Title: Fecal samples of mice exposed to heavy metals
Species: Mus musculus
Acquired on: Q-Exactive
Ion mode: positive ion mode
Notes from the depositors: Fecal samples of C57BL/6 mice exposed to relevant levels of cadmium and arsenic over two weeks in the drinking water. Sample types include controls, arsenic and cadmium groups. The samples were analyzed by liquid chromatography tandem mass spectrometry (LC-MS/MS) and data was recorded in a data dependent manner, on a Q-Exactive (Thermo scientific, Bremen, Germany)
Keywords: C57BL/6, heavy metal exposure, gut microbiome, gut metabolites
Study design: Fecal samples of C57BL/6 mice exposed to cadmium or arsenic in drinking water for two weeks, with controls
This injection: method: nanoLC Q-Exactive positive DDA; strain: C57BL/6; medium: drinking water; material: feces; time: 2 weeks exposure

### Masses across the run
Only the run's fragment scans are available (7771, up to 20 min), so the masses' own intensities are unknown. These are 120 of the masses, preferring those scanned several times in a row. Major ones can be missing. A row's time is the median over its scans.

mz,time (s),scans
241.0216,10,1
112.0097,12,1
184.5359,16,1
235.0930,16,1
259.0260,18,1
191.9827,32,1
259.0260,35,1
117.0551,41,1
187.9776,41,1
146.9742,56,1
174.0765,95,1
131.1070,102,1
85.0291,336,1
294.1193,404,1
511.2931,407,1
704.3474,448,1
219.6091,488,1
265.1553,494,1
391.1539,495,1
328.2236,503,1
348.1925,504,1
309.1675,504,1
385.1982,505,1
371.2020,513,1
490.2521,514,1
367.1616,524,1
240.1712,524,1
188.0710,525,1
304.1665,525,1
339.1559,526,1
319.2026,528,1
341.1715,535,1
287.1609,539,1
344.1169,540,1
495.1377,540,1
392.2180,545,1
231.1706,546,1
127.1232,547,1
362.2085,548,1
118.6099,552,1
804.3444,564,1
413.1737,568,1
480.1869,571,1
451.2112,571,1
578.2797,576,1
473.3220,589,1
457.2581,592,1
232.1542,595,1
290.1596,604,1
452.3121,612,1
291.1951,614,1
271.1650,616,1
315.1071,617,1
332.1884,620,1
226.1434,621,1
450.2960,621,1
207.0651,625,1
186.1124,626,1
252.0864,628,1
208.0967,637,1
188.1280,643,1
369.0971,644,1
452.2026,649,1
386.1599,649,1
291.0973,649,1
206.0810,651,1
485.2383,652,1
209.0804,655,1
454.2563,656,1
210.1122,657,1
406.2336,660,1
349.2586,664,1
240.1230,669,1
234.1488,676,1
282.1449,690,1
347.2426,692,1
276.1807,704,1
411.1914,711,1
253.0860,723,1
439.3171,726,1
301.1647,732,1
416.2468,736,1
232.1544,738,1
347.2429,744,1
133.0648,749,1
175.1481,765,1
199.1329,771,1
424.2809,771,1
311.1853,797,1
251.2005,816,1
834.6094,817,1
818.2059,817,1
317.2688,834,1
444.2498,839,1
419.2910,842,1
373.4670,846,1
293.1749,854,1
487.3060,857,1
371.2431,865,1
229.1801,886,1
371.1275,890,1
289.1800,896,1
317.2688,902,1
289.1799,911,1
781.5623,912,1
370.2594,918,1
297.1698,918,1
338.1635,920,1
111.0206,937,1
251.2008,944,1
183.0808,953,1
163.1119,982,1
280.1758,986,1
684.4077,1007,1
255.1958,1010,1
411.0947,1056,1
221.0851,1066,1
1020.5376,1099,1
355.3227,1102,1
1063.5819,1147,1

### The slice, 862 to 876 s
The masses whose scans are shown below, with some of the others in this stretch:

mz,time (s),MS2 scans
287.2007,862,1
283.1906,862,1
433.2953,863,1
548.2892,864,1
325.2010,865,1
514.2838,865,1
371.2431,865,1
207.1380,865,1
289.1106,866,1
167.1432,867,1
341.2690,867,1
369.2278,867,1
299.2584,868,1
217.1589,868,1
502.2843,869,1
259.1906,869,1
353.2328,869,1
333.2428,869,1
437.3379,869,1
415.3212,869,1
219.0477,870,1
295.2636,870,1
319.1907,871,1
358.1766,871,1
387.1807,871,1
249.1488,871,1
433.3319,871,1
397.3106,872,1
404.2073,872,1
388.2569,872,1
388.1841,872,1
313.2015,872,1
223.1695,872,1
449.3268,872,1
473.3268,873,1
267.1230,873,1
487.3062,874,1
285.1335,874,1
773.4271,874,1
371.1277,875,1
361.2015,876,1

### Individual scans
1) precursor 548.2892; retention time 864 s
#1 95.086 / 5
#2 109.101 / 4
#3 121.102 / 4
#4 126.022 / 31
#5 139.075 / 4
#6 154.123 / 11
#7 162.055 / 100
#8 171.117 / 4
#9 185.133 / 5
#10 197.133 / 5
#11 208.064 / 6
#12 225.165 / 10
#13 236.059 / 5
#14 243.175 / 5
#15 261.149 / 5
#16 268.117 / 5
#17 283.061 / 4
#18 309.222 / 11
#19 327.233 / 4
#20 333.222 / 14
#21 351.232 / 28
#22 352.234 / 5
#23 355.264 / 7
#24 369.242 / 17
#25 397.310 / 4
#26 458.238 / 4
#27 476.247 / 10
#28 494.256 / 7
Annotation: Ion formula probably C26H46NO9S+. Class: Steroids and steroid derivatives.
Fragment ions: 95.086 = C7H11+; 121.102 = C9H13+; 126.022 = C2H8NO3S+; 139.075 = C8H11O2+; 154.123 = C9H16NO+; 162.055 = C9H8NO2+; 185.133 = C14H17+; 197.133 = C15H17+; 208.064 = C7H14NO4S+; 225.165 = C17H21+; 236.059 = C8H14NO5S+; 243.175 = C17H23O+; 261.149 = C16H21O3+; 268.117 = C17H18NS+; 333.222 = C24H29O+; 351.232 = C24H31O2+; 355.264 = C24H35O2+; 369.242 = C24H33O3+; 476.247 = C26H38NO5S+

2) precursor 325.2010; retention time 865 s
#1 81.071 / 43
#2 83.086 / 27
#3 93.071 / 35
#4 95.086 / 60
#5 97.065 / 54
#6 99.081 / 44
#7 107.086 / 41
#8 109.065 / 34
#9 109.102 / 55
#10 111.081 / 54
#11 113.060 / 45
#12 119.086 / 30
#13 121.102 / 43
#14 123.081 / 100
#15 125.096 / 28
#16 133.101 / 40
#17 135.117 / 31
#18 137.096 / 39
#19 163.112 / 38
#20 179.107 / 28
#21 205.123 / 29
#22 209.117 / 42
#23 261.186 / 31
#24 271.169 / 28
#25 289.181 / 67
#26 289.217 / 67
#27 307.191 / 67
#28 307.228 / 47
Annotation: Composition C18H29O5+; not identified further.
Fragment ions: 81.071 = C6H9+; 83.086 = C6H11+; 93.071 = C7H9+; 95.086 = C7H11+; 97.065 = C6H9O+; 99.081 = C6H11O+; 107.086 = C8H11+; 109.065 = C7H9O+; 109.102 = C8H13+; 111.081 = C7H11O+; 113.060 = C6H9O2+; 119.086 = C9H11+; 121.102 = C9H13+; 123.081 = C8H11O+; 125.096 = C8H13O+; 133.101 = C10H13+; 135.117 = C10H15+; 137.096 = C9H13O+; 163.112 = C11H15O+; 179.107 = C11H15O2+; 205.123 = C13H17O2+; 209.117 = C12H17O3+; 261.186 = C17H25O2+ (CH2O2 + H2O lost); 271.169 = C18H23O2+ (3 H2O lost); 289.181 = C18H25O3+ (2 H2O lost); 307.191 = C18H27O4+ (H2O lost)

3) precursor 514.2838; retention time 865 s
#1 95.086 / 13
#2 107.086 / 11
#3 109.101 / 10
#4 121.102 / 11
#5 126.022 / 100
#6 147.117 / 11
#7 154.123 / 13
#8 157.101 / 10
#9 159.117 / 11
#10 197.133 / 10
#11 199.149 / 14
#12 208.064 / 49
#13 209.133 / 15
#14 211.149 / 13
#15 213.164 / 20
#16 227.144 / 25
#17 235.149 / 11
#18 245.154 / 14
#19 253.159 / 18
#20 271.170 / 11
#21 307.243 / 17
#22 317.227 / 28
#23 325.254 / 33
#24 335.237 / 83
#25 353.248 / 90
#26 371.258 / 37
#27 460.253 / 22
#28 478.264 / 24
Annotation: Likely formula C26H43NO7S ([M+H]+, ion C26H44NO7S+). Class: Steroids and steroid derivatives.
Ranked candidates for C26H43NO7S [M+H]+: 0.11 7-oxo-taurodeoxycholate, CC(CCC(=O)NCCS(=O)(=O)O)C1CCC2C3C(=O)CC4CC(O)CCC4(C)C3CC(O)C12C; 0.06 CC(CCC(=O)NCCS(=O)(=O)O)C1CCC2C3C(=O)C(O)C4CC(O)CCC4(C)C3CCC12C (in silico); 0.83 not listed
Fragment ions: 95.086 = C7H11+; 107.086 = C8H11+; 109.101 = C8H13+; 121.102 = C9H13+; 126.022 = C2H8NO3S+; 147.117 = C11H15+; 154.123 = C9H16NO+; 159.117 = C12H15+; 197.133 = C15H17+; 199.149 = C15H19+; 208.064 = C7H14NO4S+; 209.133 = C16H17+; 211.149 = C16H19+; 213.164 = C16H21+; 227.144 = C16H19O+; 235.149 = C18H19+; 245.154 = C16H21O2+; 253.159 = C18H21O+; 271.170 = C18H23O2+; 307.243 = C23H31+; 317.227 = C24H29+; 325.254 = C23H33O+; 335.237 = C24H31O+; 353.248 = C24H33O2+; 371.258 = C24H35O3+; 460.253 = C26H38NO4S+ (3 H2O lost); 478.264 = C26H40NO5S+ (2 H2O lost)

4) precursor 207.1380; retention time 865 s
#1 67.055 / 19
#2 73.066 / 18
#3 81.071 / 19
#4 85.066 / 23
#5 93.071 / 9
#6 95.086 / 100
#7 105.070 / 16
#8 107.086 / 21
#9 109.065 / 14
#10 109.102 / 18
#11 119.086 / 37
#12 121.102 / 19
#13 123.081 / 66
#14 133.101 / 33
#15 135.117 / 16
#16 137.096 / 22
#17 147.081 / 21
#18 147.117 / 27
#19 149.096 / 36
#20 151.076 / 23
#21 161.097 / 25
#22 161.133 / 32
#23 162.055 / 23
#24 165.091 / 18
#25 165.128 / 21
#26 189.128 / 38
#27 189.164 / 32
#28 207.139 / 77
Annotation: Composition C13H19O2+; not identified further.
Fragment ions: 67.055 = C5H7+; 73.066 = C4H9O+; 81.071 = C6H9+; 85.066 = C5H9O+; 93.071 = C7H9+; 95.086 = C7H11+; 105.070 = C8H9+; 107.086 = C8H11+; 109.065 = C7H9O+ (C6H10O lost); 109.102 = C8H13+ (C5H6O2 lost); 119.086 = C9H11+ (C4H8O2 lost); 121.102 = C9H13+ (C4H6O2 lost); 123.081 = C8H11O+ (C5H8O lost); 133.101 = C10H13+ (C3H6O2 lost); 135.117 = C10H15+ (C3H4O2 lost); 137.096 = C9H13O+ (C4H6O lost); 147.081 = C10H11O+ (C3H8O lost); 147.117 = C11H15+ (C2H4O2 lost); 149.096 = C10H13O+ (C3H6O lost); 151.076 = C9H11O2+ (C4H8 lost); 161.097 = C11H13O+ (C2H6O lost); 161.133 = C12H17+ (CH2O2 lost); 165.091 = C10H13O2+ (C3H6 lost); 165.128 = C11H17O+ (C2H2O lost); 189.128 = C13H17O+ (H2O lost); 207.139 = C13H19O2+ (precursor)

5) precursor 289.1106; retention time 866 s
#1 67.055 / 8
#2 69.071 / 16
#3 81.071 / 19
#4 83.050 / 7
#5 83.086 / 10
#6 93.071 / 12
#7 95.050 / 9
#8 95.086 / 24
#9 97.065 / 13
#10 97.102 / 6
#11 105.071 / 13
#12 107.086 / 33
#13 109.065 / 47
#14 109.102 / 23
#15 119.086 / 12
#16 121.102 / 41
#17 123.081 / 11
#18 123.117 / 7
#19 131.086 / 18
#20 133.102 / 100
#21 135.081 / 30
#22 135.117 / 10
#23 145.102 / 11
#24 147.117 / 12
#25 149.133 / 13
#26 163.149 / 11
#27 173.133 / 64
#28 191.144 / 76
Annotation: Ion formula probably C13H21O5S+.
Fragment ions: 67.055 = C5H7+; 69.071 = C5H9+; 81.071 = C6H9+; 83.050 = C5H7O+; 83.086 = C6H11+; 93.071 = C7H9+; 95.050 = C6H7O+; 95.086 = C7H11+; 97.065 = C6H9O+; 97.102 = C7H13+; 105.071 = C8H9+; 107.086 = C8H11+; 109.065 = C7H9O+; 109.102 = C8H13+; 119.086 = C9H11+; 121.102 = C9H13+; 123.081 = C8H11O+; 123.117 = C9H15+; 131.086 = C10H11+; 133.102 = C10H13+; 135.081 = C9H11O+; 135.117 = C10H15+; 145.102 = C11H13+; 147.117 = C11H15+; 149.133 = C11H17+; 163.149 = C12H19+; 191.144 = C13H19O+ (H2O4S lost)

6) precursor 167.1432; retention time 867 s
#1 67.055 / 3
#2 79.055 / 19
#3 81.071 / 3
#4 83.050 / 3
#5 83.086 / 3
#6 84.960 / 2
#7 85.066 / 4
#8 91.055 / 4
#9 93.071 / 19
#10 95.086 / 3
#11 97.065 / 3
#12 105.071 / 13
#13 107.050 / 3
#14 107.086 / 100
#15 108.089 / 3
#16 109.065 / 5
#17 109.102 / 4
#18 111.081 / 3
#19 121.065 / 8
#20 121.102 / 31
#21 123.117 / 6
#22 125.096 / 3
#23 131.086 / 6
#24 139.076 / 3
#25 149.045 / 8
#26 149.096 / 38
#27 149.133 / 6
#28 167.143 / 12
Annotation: Composition C11H19O+; not identified further.
Fragment ions: 79.055 = C6H7+ (C5H12O lost); 93.071 = C7H9+ (C4H10O lost); 105.071 = C8H9+; 107.086 = C8H11+ (C3H8O lost); 109.065 = C7H9O+ (C4H10 lost); 121.102 = C9H13+ (C2H6O lost); 123.117 = C9H15+ (C2H4O lost); 149.133 = C11H17+ (H2O lost); 167.143 = C11H19O+ (precursor)

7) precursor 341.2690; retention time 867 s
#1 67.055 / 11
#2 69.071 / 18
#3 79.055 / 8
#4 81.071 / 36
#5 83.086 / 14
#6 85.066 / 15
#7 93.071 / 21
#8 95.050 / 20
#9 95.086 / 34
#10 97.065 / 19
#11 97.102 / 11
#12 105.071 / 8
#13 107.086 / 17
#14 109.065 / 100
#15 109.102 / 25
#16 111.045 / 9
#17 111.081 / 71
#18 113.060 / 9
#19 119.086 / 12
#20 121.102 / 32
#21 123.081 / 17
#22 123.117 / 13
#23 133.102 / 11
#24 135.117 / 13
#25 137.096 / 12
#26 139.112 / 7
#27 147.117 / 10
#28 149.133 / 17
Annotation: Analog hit: methyl (2E,4E,8E)-7,13-dihydroxy-4,8,12-trimethyltetradeca-2,4,8-trienoate | COC(=O)C=CC(C)=CCC(O)C(C)=CCCC(C)C(C)O | [M+H]+ | delta +30.0470 | +C2H6. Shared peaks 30, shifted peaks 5. Ion C20H37O4+, neutral C20H36O4. The link is tentative.
Fragment ions: 67.055 = C5H7+; 69.071 = C5H9+; 79.055 = C6H7+; 81.071 = C6H9+; 83.086 = C6H11+; 85.066 = C5H9O+; 93.071 = C7H9+; 95.050 = C6H7O+; 95.086 = C7H11+; 97.065 = C6H9O+; 97.102 = C7H13+; 105.071 = C8H9+; 107.086 = C8H11+; 109.065 = C7H9O+; 109.102 = C8H13+; 111.081 = C7H11O+; 113.060 = C6H9O2+; 119.086 = C9H11+; 121.102 = C9H13+; 123.081 = C8H11O+; 123.117 = C9H15+; 133.102 = C10H13+; 135.117 = C10H15+; 139.112 = C9H15O+; 147.117 = C11H15+; 149.133 = C11H17+

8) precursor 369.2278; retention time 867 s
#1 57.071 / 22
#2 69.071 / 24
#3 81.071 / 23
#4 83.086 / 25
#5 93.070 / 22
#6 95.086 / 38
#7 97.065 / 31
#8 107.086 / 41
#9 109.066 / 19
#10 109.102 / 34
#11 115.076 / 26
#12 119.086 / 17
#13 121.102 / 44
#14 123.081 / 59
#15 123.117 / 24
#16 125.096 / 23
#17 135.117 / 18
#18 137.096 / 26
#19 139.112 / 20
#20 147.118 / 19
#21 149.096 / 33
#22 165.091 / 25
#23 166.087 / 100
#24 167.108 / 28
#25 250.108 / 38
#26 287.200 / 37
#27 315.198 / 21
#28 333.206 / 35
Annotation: Ion formula probably C20H33O6+.
Fragment ions: 57.071 = C4H9+; 69.071 = C5H9+; 81.071 = C6H9+; 83.086 = C6H11+; 93.070 = C7H9+; 95.086 = C7H11+; 97.065 = C6H9O+; 107.086 = C8H11+; 109.066 = C7H9O+; 109.102 = C8H13+; 115.076 = C6H11O2+; 119.086 = C9H11+; 121.102 = C9H13+; 123.081 = C8H11O+; 123.117 = C9H15+; 125.096 = C8H13O+; 135.117 = C10H15+; 137.096 = C9H13O+; 139.112 = C9H15O+; 147.118 = C11H15+; 149.096 = C10H13O+; 165.091 = C10H13O2+; 167.108 = C10H15O2+; 287.200 = C19H27O2+; 315.198 = C20H27O3+ (3 H2O lost); 333.206 = C20H29O4+ (2 H2O lost)

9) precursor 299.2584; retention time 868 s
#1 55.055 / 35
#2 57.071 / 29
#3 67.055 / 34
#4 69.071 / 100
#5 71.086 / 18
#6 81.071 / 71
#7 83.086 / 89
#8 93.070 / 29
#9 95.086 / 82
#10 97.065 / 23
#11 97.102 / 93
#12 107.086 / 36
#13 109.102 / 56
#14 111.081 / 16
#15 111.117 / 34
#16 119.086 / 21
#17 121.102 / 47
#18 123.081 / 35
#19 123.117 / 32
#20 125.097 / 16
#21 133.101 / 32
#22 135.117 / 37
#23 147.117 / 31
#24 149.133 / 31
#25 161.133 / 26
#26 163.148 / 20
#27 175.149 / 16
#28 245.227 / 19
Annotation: Composition C18H35O3+; not identified further.
Fragment ions: 55.055 = C4H7+; 57.071 = C4H9+; 67.055 = C5H7+; 69.071 = C5H9+; 71.086 = C5H11+; 81.071 = C6H9+; 83.086 = C6H11+; 93.070 = C7H9+; 95.086 = C7H11+; 97.065 = C6H9O+; 97.102 = C7H13+; 107.086 = C8H11+; 109.102 = C8H13+; 111.081 = C7H11O+; 111.117 = C8H15+; 119.086 = C9H11+; 121.102 = C9H13+; 123.081 = C8H11O+; 123.117 = C9H15+; 125.097 = C8H13O+; 133.101 = C10H13+; 135.117 = C10H15+; 147.117 = C11H15+; 149.133 = C11H17+; 161.133 = C12H17+; 163.148 = C12H19+; 245.227 = C18H29+ (3 H2O lost)

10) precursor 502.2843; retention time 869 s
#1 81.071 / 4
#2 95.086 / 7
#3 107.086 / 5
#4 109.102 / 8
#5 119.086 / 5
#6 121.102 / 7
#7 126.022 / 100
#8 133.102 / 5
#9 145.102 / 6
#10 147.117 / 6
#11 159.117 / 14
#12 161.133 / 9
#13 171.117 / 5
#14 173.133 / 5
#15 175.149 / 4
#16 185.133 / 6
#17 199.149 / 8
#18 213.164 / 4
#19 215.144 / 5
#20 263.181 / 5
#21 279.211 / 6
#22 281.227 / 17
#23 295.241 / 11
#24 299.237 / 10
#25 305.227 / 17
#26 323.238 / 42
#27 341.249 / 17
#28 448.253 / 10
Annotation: Likely formula C25H43NO7S ([M+H]+, ion C25H44NO7S+). Class: Steroids and steroid derivatives.
Ranked candidates for C25H43NO7S [M+H]+: 0.12 CC(CC(=O)NCCS(=O)(=O)O)C1CCC2C3C(O)C(O)C4CC(O)CCC4(C)C3CCC12C (in silico); 0.88 not listed
Fragment ions: 81.071 = C6H9+; 95.086 = C7H11+; 107.086 = C8H11+; 109.102 = C8H13+; 119.086 = C9H11+; 121.102 = C9H13+; 126.022 = C2H8NO3S+; 133.102 = C10H13+; 145.102 = C11H13+; 147.117 = C11H15+; 159.117 = C12H15+; 161.133 = C12H17+; 171.117 = C13H15+; 173.133 = C13H17+; 175.149 = C13H19+; 185.133 = C14H17+; 199.149 = C15H19+; 213.164 = C16H21+; 215.144 = C15H19O+; 263.181 = C20H23+; 299.237 = C21H31O+; 305.227 = C23H29+; 323.238 = C23H31O+; 341.249 = C23H33O2+; 448.253 = C25H38NO4S+ (3 H2O lost)

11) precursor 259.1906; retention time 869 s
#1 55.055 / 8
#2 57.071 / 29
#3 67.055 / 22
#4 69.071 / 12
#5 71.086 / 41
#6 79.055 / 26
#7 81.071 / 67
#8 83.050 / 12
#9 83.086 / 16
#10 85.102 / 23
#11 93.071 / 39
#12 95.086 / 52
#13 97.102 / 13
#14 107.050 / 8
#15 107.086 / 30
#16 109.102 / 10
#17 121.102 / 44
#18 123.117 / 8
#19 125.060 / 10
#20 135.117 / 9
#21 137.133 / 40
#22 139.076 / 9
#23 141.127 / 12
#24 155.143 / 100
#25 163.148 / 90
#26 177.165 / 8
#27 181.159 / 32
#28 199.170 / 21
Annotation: Likely formula C14H26O4 ([M+H]+, ion C14H27O4+).
Ranked candidates for C14H26O4 [M+H]+: 0.17 CCCCCCCCCC(=O)CC(O)CC(=O)O (in silico); 0.83 not listed
Fragment ions: 55.055 = C4H7+; 57.071 = C4H9+; 67.055 = C5H7+; 69.071 = C5H9+; 71.086 = C5H11+; 79.055 = C6H7+; 81.071 = C6H9+; 83.050 = C5H7O+; 83.086 = C6H11+; 85.102 = C6H13+; 93.071 = C7H9+; 95.086 = C7H11+; 97.102 = C7H13+; 107.050 = C7H7O+; 107.086 = C8H11+; 109.102 = C8H13+; 121.102 = C9H13+; 123.117 = C9H15+; 125.060 = C7H9O2+; 135.117 = C10H15+; 137.133 = C10H17+; 139.076 = C8H11O2+; 141.127 = C9H17O+; 155.143 = C10H19O+; 163.148 = C12H19+; 177.165 = C13H21+; 181.159 = C12H21O+ (C2H6O3 lost); 199.170 = C12H23O2+ (C2H4O2 lost)

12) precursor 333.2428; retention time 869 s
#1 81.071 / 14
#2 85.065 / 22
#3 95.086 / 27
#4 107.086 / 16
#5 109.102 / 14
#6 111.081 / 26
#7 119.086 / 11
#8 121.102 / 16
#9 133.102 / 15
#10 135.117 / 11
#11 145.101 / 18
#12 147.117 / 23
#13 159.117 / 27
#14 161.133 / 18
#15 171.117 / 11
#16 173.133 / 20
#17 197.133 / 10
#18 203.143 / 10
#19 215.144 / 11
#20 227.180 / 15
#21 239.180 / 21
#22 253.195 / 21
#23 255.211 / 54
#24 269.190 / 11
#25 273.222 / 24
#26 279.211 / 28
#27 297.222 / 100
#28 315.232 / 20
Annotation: Likely formula C21H32O3 ([M+H]+, ion C21H33O3+). Class: Steroids and steroid derivatives.
Fragment ions: 81.071 = C6H9+; 85.065 = C5H9O+; 95.086 = C7H11+; 107.086 = C8H11+; 109.102 = C8H13+; 111.081 = C7H11O+; 119.086 = C9H11+; 121.102 = C9H13+; 133.102 = C10H13+; 135.117 = C10H15+; 145.101 = C11H13+; 147.117 = C11H15+; 159.117 = C12H15+; 161.133 = C12H17+; 171.117 = C13H15+; 173.133 = C13H17+; 203.143 = C14H19O+; 215.144 = C15H19O+; 227.180 = C17H23+; 239.180 = C18H23+; 253.195 = C19H25+; 255.211 = C19H27+ (C2H6O3 lost); 269.190 = C19H25O+; 273.222 = C19H29O+ (C2H4O2 lost); 279.211 = C21H27+ (3 H2O lost); 297.222 = C21H29O+ (2 H2O lost); 315.232 = C21H31O2+ (H2O lost)

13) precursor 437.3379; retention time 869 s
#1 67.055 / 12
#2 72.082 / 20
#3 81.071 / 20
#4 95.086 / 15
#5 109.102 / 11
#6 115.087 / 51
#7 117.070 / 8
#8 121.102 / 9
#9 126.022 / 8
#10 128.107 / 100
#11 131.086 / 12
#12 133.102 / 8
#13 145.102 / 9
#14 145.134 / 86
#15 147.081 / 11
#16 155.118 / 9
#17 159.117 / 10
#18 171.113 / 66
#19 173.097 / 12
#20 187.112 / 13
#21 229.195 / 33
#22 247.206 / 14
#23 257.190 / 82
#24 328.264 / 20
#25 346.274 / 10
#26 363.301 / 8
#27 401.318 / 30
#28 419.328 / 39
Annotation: Likely formula C25H44N2O4 ([M+H]+, ion C25H45N2O4+).
Fragment ions: 67.055 = C5H7+; 72.082 = C4H10N+; 81.071 = C6H9+; 95.086 = C7H11+; 109.102 = C8H13+; 115.087 = C5H11N2O+; 117.070 = C9H9+; 121.102 = C9H13+; 128.107 = C7H14NO+; 131.086 = C10H11+; 133.102 = C10H13+; 145.102 = C11H13+; 145.134 = C7H17N2O+; 147.081 = C10H11O+; 155.118 = C8H15N2O+; 159.117 = C12H15+; 171.113 = C8H15N2O2+; 173.097 = C12H13O+; 187.112 = C13H15O+; 229.195 = C17H25+; 247.206 = C17H27O+; 328.264 = C22H34NO+; 346.274 = C22H36NO2+ (C3H9NO2 lost); 363.301 = C22H39N2O2+ (C3H6O2 lost); 401.318 = C25H41N2O2+ (2 H2O lost); 419.328 = C25H43N2O3+ (H2O lost)

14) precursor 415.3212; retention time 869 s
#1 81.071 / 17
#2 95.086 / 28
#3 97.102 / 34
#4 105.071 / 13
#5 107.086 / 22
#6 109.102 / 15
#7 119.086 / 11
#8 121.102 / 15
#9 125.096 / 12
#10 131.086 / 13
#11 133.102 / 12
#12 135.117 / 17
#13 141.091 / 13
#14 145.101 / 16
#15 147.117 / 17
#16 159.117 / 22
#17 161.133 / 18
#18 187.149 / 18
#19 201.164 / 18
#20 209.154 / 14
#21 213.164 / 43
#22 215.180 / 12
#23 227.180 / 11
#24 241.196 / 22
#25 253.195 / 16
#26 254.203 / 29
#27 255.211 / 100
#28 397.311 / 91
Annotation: Composition C27H43O3+; not identified further. Class: Steroids and steroid derivatives.
Fragment ions: 81.071 = C6H9+; 95.086 = C7H11+; 97.102 = C7H13+; 105.071 = C8H9+; 107.086 = C8H11+; 109.102 = C8H13+; 119.086 = C9H11+; 121.102 = C9H13+; 125.096 = C8H13O+; 131.086 = C10H11+; 133.102 = C10H13+; 135.117 = C10H15+; 141.091 = C8H13O2+; 145.101 = C11H13+; 147.117 = C11H15+; 159.117 = C12H15+; 161.133 = C12H17+; 187.149 = C14H19+; 201.164 = C15H21+; 209.154 = C13H21O2+; 213.164 = C16H21+; 215.180 = C16H23+; 227.180 = C17H23+; 241.196 = C18H25+; 253.195 = C19H25+; 254.203 = C19H26+•; 255.211 = C19H27+; 397.311 = C27H41O2+ (H2O lost)

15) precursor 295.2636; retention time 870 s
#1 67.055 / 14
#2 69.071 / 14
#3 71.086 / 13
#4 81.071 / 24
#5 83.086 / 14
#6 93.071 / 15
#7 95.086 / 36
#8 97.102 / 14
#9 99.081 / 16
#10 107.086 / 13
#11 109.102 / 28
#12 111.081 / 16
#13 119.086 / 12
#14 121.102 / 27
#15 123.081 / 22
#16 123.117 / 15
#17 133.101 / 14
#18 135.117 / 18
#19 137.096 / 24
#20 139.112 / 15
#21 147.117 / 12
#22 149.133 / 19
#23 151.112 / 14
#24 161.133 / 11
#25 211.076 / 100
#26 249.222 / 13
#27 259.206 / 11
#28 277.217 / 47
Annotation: Composition C19H35O2+; not identified further.
Fragment ions: 67.055 = C5H7+; 69.071 = C5H9+; 71.086 = C5H11+; 81.071 = C6H9+; 83.086 = C6H11+; 93.071 = C7H9+; 95.086 = C7H11+; 97.102 = C7H13+; 99.081 = C6H11O+; 107.086 = C8H11+; 109.102 = C8H13+; 111.081 = C7H11O+; 119.086 = C9H11+; 121.102 = C9H13+; 123.081 = C8H11O+; 123.117 = C9H15+; 133.101 = C10H13+; 135.117 = C10H15+; 137.096 = C9H13O+; 139.112 = C9H15O+; 147.117 = C11H15+; 149.133 = C11H17+; 151.112 = C10H15O+; 161.133 = C12H17+; 249.222 = C17H29O+ (C2H6O lost)

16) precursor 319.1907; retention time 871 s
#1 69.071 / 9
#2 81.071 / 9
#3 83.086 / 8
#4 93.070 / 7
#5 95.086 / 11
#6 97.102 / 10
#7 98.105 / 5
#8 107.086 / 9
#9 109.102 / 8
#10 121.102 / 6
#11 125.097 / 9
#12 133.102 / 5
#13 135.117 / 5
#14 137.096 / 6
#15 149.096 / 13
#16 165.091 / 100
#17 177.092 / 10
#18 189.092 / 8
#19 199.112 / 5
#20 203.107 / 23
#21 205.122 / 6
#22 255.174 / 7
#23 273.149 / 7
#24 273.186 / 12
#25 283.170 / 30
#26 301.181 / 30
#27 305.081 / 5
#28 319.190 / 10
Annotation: Composition C19H27O4+; not identified further.
Fragment ions: 69.071 = C5H9+; 81.071 = C6H9+; 83.086 = C6H11+; 93.070 = C7H9+; 95.086 = C7H11+; 97.102 = C7H13+; 107.086 = C8H11+; 109.102 = C8H13+; 121.102 = C9H13+; 125.097 = C8H13O+; 133.102 = C10H13+; 135.117 = C10H15+; 137.096 = C9H13O+; 149.096 = C10H13O+; 165.091 = C10H13O2+; 177.092 = C11H13O2+; 189.092 = C12H13O2+; 199.112 = C14H15O+; 203.107 = C13H15O2+; 205.122 = C13H17O2+; 255.174 = C18H23O+ (CH2O2 + H2O lost); 273.149 = C17H21O3+ (C2H6O lost); 273.186 = C18H25O2+ (CH2O2 lost); 283.170 = C19H23O2+ (2 H2O lost); 301.181 = C19H25O3+ (H2O lost); 319.190 = C19H27O4+ (precursor)

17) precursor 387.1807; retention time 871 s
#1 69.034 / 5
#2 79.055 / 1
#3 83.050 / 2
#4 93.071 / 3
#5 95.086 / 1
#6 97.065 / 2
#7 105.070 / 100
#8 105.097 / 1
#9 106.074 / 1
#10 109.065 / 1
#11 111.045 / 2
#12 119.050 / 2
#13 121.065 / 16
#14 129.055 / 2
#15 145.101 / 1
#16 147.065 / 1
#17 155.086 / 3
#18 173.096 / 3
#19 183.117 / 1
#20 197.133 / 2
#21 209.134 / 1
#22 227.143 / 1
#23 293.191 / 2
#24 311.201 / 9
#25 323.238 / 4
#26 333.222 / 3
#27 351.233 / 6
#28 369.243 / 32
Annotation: [M+H]+ of C22H26O6; a weak lead is Cc1ccc(C2OC3COC(c4ccc(C)cc4)OC3C(C(O)CO)O2)cc1 or something close to it.
Ranked candidates for C22H26O6 [M+H]+: 0.38 Cc1ccc(C2OC3COC(c4ccc(C)cc4)OC3C(C(O)CO)O2)cc1; 0.04 Cc1ccc(C2OCC(C(O)C(O)C3COC(c4ccc(C)cc4)O3)O2)cc1; 0.04 Cc1ccc(C2OCC(C3OC(c4ccc(C)cc4)OC3C(O)CO)O2)cc1; 0.54 not listed
Fragment ions: 69.034 = C4H5O+; 105.070 = C8H9+; 121.065 = C8H9O+

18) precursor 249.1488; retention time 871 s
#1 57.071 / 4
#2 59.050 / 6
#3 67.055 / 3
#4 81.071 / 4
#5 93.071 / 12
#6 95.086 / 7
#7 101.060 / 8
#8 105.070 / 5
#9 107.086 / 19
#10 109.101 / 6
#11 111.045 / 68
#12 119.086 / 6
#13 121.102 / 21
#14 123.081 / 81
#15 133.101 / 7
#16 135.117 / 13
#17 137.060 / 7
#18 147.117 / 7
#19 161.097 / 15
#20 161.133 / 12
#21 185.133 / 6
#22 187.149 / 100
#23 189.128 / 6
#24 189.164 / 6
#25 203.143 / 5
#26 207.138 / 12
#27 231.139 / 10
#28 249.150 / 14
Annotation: Composition C15H21O3+; not identified further.
Fragment ions: 57.071 = C4H9+; 59.050 = C3H7O+; 81.071 = C6H9+; 93.071 = C7H9+; 95.086 = C7H11+; 101.060 = C5H9O2+; 105.070 = C8H9+; 107.086 = C8H11+; 109.101 = C8H13+; 111.045 = C6H7O2+; 119.086 = C9H11+; 121.102 = C9H13+; 123.081 = C8H11O+; 133.101 = C10H13+; 135.117 = C10H15+; 137.060 = C8H9O2+; 147.117 = C11H15+; 161.097 = C11H13O+ (C4H8O2 lost); 161.133 = C12H17+ (C3H4O3 lost); 185.133 = C14H17+ (CH2O2 + H2O lost); 187.149 = C14H19+ (CH2O3 lost); 189.128 = C13H17O+ (C2H4O2 lost); 203.143 = C14H19O+ (CH2O2 lost); 207.138 = C13H19O2+ (C2H2O lost); 231.139 = C15H19O2+ (H2O lost); 249.150 = C15H21O3+ (precursor)

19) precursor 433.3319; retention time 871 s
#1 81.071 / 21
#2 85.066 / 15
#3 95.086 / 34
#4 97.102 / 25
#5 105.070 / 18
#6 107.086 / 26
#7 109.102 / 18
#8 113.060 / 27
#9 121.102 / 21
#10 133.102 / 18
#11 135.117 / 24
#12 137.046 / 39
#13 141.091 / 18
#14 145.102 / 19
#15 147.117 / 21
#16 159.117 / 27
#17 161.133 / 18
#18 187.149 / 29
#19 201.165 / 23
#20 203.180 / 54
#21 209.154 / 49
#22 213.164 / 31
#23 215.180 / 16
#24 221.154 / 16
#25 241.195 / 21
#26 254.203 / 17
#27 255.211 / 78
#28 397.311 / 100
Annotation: Composition C27H45O4+; not identified further. Class: Steroids and steroid derivatives.
Ranked candidates: 0.08 CC(CCCC(C)C1C(O)CC2C3C(O)CC4CC(O)CCC4(C)C3CCC21C)C(=O)O as [M+H-H2O]+; 0.05 3beta,4beta-dihydroxycholest-5-en-26-oate, CC(CCCC(C)C1CCC2C3CC=C4C(O)C(O)CCC4(C)C3CCC12C)C(=O)O as [M+H]+; 0.04 CC(CCC(O)C(C)C1CCC2C3C(O)CC4CC(O)CCC4(C)C3CCC12C)C(=O)O as [M+H-H2O]+ (in silico); 0.04 1beta,3alpha,7alpha-trihydroxy-5beta-cholestan-26-oic acid, CC(CCCC(C)C1CCC2C3C(O)CC4CC(O)CC(O)C4(C)C3CCC12C)C(=O)O as [M+H-H2O]+; 0.03 3alpha,12alpha,22-Trihydroxy-5beta-cholestan-26-oic acid, CC(CCC(O)C(C)C1CCC2C3CCC4CC(O)CCC4(C)C3CC(O)C12C)C(=O)O as [M+H-H2O]+; 0.76 not listed
Fragment ions: 81.071 = C6H9+; 85.066 = C5H9O+; 95.086 = C7H11+; 97.102 = C7H13+; 105.070 = C8H9+; 107.086 = C8H11+; 109.102 = C8H13+; 113.060 = C6H9O2+; 121.102 = C9H13+; 133.102 = C10H13+; 135.117 = C10H15+; 141.091 = C8H13O2+; 145.102 = C11H13+; 147.117 = C11H15+; 159.117 = C12H15+; 161.133 = C12H17+; 187.149 = C14H19+; 201.165 = C15H21+; 203.180 = C15H23+; 209.154 = C13H21O2+; 213.164 = C16H21+; 215.180 = C16H23+; 221.154 = C14H21O2+; 241.195 = C18H25+; 254.203 = C19H26+•; 255.211 = C19H27+; 397.311 = C27H41O2+ (2 H2O lost)

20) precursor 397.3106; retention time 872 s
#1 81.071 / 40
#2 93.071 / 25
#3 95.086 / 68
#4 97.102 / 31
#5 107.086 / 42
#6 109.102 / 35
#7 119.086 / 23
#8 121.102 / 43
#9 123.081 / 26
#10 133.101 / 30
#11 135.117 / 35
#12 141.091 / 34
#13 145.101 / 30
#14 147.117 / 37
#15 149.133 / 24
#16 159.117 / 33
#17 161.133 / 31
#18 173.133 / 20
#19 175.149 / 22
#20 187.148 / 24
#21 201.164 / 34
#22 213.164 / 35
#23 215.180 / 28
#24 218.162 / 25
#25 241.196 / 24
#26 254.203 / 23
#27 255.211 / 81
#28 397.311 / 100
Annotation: Composition C27H41O2+; not identified further. Class: Steroids and steroid derivatives.
Fragment ions: 81.071 = C6H9+; 93.071 = C7H9+; 95.086 = C7H11+; 97.102 = C7H13+; 107.086 = C8H11+; 109.102 = C8H13+; 119.086 = C9H11+; 121.102 = C9H13+; 123.081 = C8H11O+; 133.101 = C10H13+; 135.117 = C10H15+; 141.091 = C8H13O2+; 145.101 = C11H13+; 147.117 = C11H15+; 149.133 = C11H17+; 159.117 = C12H15+; 161.133 = C12H17+; 173.133 = C13H17+; 175.149 = C13H19+; 187.148 = C14H19+; 201.164 = C15H21+; 213.164 = C16H21+; 215.180 = C16H23+; 241.196 = C18H25+; 254.203 = C19H26+•; 255.211 = C19H27+; 397.311 = C27H41O2+ (precursor)

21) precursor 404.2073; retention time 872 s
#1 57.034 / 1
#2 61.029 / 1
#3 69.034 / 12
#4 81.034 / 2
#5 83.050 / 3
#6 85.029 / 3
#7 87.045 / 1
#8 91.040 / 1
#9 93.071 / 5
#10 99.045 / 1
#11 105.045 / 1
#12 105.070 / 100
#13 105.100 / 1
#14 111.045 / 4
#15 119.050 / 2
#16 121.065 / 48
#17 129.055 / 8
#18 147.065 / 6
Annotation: Appears at about the same time as scan 17, and the two masses fit one molecule, C22H26O6, as [M+H]+ there and [M+NH4]+ here. That would make the ion C22H30NO6+.
Ranked candidates for C22H26O6 [M+NH4]+: 0.47 Cc1ccc(C2OC3COC(c4ccc(C)cc4)OC3C(C(O)CO)O2)cc1; 0.09 Cc1ccc(C2OCC(C(O)C(O)C3COC(c4ccc(C)cc4)O3)O2)cc1; 0.04 Cc1ccccc1C1OC2COC(c3ccccc3C)OC2C(C(O)CO)O1; 0.03 Cc1ccc(C2OCC(C3OC(c4ccc(C)cc4)OC3C(O)CO)O2)cc1; 0.37 not listed
Fragment ions: 69.034 = C4H5O+; 93.071 = C7H9+; 105.070 = C8H9+; 111.045 = C6H7O2+; 121.065 = C8H9O+; 129.055 = C6H9O3+; 147.065 = C6H11O4+

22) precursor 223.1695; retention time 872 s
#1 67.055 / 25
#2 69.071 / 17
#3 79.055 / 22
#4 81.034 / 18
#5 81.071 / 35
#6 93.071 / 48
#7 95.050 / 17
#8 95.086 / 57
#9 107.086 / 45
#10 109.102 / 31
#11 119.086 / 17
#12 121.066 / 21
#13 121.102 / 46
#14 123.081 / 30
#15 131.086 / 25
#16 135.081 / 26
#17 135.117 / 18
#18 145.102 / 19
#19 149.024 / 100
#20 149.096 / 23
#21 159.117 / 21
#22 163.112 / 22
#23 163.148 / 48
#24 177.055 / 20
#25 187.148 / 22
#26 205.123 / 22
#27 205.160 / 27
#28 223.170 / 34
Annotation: Composition C14H23O2+; not identified further.
Fragment ions: 67.055 = C5H7+; 69.071 = C5H9+; 79.055 = C6H7+; 81.034 = C5H5O+; 81.071 = C6H9+; 93.071 = C7H9+; 95.050 = C6H7O+; 95.086 = C7H11+; 107.086 = C8H11+; 109.102 = C8H13+; 119.086 = C9H11+; 121.066 = C8H9O+; 121.102 = C9H13+; 123.081 = C8H11O+; 135.081 = C9H11O+ (C5H12O lost); 135.117 = C10H15+ (C4H8O2 lost); 145.102 = C11H13+; 149.096 = C10H13O+ (C4H10O lost); 159.117 = C12H15+; 163.112 = C11H15O+ (C3H8O lost); 163.148 = C12H19+ (C2H4O2 lost); 187.148 = C14H19+ (2 H2O lost); 205.160 = C14H21O+ (H2O lost); 223.170 = C14H23O2+ (precursor)

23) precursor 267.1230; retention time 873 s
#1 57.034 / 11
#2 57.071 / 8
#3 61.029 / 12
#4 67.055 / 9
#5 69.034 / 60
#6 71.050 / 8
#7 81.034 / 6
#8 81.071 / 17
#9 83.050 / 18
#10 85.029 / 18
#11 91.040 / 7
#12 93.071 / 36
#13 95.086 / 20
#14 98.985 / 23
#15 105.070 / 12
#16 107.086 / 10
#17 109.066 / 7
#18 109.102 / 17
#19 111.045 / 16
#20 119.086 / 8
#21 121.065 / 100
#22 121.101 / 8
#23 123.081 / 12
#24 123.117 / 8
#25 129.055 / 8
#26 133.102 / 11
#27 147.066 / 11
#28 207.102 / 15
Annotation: Composition C14H19O5+; not identified further.
Ranked candidates for C14H20O6 [M+H-H2O]+: 0.06 Cc1ccc(C2OC(CO)C(O)C(C(O)CO)O2)cc1; 0.06 Cc1ccc(C2OCC(O)C(C(O)C(O)CO)O2)cc1; 0.88 not listed
Fragment ions: 57.034 = C3H5O+; 57.071 = C4H9+; 61.029 = C2H5O2+; 67.055 = C5H7+; 69.034 = C4H5O+; 71.050 = C4H7O+; 81.034 = C5H5O+; 81.071 = C6H9+; 83.050 = C5H7O+; 85.029 = C4H5O2+; 91.040 = C3H7O3+; 93.071 = C7H9+; 95.086 = C7H11+; 105.070 = C8H9+; 107.086 = C8H11+; 109.066 = C7H9O+; 109.102 = C8H13+; 111.045 = C6H7O2+; 119.086 = C9H11+; 121.065 = C8H9O+; 121.101 = C9H13+; 123.081 = C8H11O+; 123.117 = C9H15+; 129.055 = C6H9O3+; 133.102 = C10H13+; 147.066 = C6H11O4+; 207.102 = C12H15O3+ (C2H4O2 lost)

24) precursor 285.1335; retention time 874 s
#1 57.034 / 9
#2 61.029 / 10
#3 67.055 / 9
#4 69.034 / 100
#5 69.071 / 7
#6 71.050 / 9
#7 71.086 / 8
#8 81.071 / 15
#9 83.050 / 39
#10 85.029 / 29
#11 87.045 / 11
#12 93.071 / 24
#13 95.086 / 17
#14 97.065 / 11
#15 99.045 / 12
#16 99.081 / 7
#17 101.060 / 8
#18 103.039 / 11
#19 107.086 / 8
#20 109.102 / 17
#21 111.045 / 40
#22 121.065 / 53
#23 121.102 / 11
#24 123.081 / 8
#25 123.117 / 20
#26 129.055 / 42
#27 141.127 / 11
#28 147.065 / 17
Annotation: Composition C14H21O6+; not identified further.
Fragment ions: 57.034 = C3H5O+; 61.029 = C2H5O2+; 67.055 = C5H7+; 69.034 = C4H5O+; 69.071 = C5H9+; 71.050 = C4H7O+; 71.086 = C5H11+; 81.071 = C6H9+; 83.050 = C5H7O+; 85.029 = C4H5O2+; 87.045 = C4H7O2+; 93.071 = C7H9+; 95.086 = C7H11+; 97.065 = C6H9O+; 99.045 = C5H7O2+; 99.081 = C6H11O+; 101.060 = C5H9O2+; 103.039 = C4H7O3+; 107.086 = C8H11+; 109.102 = C8H13+; 111.045 = C6H7O2+; 121.065 = C8H9O+; 121.102 = C9H13+; 123.081 = C8H11O+; 123.117 = C9H15+; 129.055 = C6H9O3+; 141.127 = C9H17O+; 147.065 = C6H11O4+

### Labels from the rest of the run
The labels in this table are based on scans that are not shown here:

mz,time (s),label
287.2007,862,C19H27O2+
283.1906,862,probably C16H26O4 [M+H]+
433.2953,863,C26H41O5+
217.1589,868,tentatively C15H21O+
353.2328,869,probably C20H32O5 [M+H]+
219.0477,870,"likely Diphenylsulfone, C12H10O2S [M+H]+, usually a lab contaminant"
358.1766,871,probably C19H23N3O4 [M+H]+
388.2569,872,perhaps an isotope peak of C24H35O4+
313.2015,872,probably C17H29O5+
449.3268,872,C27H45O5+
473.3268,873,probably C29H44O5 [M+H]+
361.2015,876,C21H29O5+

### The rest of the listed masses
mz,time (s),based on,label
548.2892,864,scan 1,tentatively C26H46NO9S+
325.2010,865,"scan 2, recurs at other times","C18H29O5+ (perhaps background, or a peak's tail)"
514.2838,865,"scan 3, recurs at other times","probably C26H43NO7S [M+H]+ (perhaps background, or a peak's tail)"
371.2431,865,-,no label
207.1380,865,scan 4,C13H19O2+
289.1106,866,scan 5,tentatively C13H21O5S+
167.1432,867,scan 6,C11H19O+
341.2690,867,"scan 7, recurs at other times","probably C20H36O4 [M+H]+ (perhaps background, or a peak's tail)"
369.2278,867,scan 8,tentatively C20H33O6+
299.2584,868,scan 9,C18H35O3+
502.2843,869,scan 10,probably C25H43NO7S [M+H]+
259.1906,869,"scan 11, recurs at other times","probably C14H26O4 [M+H]+ (perhaps background, or a peak's tail)"
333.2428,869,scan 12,probably C21H32O3 [M+H]+
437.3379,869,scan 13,probably C25H44N2O4 [M+H]+
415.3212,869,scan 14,C27H43O3+
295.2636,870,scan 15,C19H35O2+
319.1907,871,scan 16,C19H27O4+
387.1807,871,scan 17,"tentatively Cc1ccc(C2OC3COC(c4ccc(C)cc4)OC3C(C(O)CO)O2)cc1 or an isomer, C22H26O6 [M+H]+"
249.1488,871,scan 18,C15H21O3+
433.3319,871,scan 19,C27H45O4+
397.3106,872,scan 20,C27H41O2+
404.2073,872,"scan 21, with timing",probably [M+NH4]+ of the molecule that gives 387.1807 (C22H26O6)
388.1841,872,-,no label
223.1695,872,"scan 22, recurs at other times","C14H23O2+ (perhaps background, or a peak's tail)"
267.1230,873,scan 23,C14H19O5+
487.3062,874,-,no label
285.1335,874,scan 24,C14H21O6+
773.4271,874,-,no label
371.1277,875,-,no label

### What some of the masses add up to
- At 871 s, 2 masses probably come from one molecule, tentatively Cc1ccc(C2OC3COC(c4ccc(C)cc4)OC3C(C(O)CO)O2)cc1 or an isomer (C22H26O6): 387.1807 [M+H]+ and 404.2073 [M+NH4]+.